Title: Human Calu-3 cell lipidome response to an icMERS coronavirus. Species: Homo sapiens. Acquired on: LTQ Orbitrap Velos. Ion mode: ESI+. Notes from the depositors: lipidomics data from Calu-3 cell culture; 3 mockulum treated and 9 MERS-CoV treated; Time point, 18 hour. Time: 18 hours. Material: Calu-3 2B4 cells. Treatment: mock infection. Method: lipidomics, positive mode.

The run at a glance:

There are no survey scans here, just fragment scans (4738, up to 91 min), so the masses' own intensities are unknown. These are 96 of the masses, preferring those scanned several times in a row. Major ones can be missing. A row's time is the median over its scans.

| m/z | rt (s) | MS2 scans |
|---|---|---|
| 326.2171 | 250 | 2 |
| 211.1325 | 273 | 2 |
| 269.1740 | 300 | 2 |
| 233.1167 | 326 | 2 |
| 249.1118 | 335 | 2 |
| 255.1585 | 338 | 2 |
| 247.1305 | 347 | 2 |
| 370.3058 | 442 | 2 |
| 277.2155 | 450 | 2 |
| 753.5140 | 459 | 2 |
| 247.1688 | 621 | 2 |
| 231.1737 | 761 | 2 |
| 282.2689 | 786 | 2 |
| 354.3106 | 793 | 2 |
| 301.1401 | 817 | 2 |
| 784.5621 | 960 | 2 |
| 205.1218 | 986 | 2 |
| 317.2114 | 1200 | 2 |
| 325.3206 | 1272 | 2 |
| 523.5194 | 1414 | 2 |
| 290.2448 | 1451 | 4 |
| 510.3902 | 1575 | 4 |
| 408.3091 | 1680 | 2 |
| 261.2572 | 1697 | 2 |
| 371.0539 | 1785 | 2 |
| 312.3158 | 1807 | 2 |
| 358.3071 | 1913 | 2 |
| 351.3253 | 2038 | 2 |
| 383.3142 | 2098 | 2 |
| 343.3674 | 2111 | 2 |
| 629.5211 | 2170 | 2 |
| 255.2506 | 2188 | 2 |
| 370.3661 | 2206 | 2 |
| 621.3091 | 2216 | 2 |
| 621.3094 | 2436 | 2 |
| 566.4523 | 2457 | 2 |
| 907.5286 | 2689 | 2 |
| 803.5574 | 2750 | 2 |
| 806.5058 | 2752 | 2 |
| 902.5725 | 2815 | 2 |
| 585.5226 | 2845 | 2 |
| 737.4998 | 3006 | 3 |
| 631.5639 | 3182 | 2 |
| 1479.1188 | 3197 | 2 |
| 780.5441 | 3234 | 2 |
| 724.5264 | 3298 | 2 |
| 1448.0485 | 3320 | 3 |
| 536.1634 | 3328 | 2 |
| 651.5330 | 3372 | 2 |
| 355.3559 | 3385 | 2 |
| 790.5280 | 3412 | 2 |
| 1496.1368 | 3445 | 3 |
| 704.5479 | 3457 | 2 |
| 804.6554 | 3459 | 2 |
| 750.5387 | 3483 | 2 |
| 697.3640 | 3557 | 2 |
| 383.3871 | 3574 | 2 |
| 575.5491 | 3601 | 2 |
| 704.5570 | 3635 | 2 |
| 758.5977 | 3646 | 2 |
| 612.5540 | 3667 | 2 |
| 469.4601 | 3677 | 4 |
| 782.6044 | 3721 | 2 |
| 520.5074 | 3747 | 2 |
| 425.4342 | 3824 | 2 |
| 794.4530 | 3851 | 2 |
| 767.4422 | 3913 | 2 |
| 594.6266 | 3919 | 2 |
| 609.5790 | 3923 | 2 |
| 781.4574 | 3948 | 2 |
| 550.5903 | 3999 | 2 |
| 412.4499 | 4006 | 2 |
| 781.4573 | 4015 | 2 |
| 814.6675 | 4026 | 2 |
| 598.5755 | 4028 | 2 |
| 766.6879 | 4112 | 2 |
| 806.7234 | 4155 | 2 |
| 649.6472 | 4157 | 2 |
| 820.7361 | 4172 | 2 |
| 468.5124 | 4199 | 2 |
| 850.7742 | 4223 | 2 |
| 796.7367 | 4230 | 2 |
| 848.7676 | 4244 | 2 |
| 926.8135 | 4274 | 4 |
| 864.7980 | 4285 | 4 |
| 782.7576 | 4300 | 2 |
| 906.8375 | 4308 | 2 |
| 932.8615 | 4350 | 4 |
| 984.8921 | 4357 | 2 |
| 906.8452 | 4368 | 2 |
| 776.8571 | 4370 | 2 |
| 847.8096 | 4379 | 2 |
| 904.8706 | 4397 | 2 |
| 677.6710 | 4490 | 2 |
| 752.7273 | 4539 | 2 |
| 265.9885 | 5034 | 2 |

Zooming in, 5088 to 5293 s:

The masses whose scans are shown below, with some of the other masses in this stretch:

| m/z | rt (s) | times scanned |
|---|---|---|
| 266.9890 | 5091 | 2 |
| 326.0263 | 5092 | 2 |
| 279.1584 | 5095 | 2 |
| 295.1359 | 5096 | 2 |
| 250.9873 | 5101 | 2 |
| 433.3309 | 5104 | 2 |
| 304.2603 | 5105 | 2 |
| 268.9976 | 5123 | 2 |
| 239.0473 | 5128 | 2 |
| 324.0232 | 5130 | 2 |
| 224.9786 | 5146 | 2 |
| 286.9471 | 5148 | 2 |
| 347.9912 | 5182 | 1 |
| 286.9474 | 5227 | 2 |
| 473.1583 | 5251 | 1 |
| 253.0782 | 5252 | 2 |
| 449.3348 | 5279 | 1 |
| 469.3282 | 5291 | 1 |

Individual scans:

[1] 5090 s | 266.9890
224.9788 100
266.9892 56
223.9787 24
Likely inorganic or metal-containing ion.

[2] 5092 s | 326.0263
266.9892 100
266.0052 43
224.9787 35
Candidate ion formulas, none certain: C14H7F3NO5+ 0.29. Neutral losses: C2H4O2 to 266.0052.

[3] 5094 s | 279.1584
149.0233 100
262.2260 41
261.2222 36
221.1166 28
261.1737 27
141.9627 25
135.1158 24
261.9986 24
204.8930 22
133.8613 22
Ion C16H23O4+, likely [M+H]+ of C16H22O4; structure open.

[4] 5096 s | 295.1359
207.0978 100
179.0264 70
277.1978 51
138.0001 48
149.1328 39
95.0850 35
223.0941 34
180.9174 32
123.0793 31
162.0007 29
Small ions: 149.1328 C11H17+, 95.0850 C7H11+.

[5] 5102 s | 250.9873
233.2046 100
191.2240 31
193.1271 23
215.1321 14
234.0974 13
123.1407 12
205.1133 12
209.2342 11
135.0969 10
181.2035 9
Likely inorganic or metal-containing ion. This scan alone may not settle the call.

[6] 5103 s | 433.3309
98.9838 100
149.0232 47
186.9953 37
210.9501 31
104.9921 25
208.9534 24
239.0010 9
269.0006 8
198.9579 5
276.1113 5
Ion formula probably C27H45O4+. This scan alone may not settle the call. Some main peaks are unassigned, so the spectrum may be mixed.

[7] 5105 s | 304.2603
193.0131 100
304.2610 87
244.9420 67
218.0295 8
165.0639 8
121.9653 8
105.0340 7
Ion formula probably C18H35NNaO+. This ion alone may not settle the call.

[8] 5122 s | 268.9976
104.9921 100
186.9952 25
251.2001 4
Reads as salt cluster ion (C6H9O6Na4+).

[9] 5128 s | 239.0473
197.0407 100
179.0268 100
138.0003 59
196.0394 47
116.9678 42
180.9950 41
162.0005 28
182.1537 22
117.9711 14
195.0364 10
Likely inorganic or metal-containing ion. This scan alone may not settle the call.

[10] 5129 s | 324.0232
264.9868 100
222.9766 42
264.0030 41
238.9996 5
Candidate ion formulas, none certain: C11H12NNaO7P+ 0.37; C6H16NO10P2+ 0.15. Neutral losses: C2H4O2 to 264.0030.

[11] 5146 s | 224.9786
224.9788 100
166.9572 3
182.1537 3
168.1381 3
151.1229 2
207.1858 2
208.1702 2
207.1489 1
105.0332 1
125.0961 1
Not annotated.

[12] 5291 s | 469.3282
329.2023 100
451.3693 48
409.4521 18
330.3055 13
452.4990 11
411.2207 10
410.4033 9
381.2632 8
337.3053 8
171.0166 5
Ion formula probably C28H46NaO4+. This ion alone may not settle the call.

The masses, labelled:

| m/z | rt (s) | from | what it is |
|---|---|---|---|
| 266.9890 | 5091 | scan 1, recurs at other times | probably an inorganic or metal-containing ion (perhaps background, or a peak's tail) |
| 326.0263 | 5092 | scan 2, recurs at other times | unlabelled (perhaps background, or a peak's tail) |
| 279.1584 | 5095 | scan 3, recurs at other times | probably C16H22O4 [M+H]+ (perhaps background, or a peak's tail) |
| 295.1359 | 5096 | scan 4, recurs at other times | unlabelled (perhaps background, or a peak's tail) |
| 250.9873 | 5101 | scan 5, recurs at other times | probably an inorganic or metal-containing ion (perhaps background, or a peak's tail) |
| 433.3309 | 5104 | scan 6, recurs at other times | tentatively C27H45O4+ (the spectrum may be mixed) (perhaps background, or a peak's tail) |
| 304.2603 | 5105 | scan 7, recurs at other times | tentatively C18H35NNaO+ (perhaps background, or a peak's tail) |
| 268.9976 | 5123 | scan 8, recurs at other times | probably a salt cluster ion (perhaps background, or a peak's tail) |
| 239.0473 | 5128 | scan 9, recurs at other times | probably an inorganic or metal-containing ion (perhaps background, or a peak's tail) |
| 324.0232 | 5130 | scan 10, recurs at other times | unlabelled (perhaps background, or a peak's tail) |
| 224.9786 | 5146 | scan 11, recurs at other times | unlabelled (perhaps background, or a peak's tail) |
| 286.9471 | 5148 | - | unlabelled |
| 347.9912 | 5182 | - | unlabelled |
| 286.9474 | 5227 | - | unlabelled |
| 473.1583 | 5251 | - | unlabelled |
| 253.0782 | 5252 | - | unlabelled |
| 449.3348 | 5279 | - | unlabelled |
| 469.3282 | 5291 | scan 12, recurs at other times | tentatively C28H46NaO4+ (perhaps background, or a peak's tail) |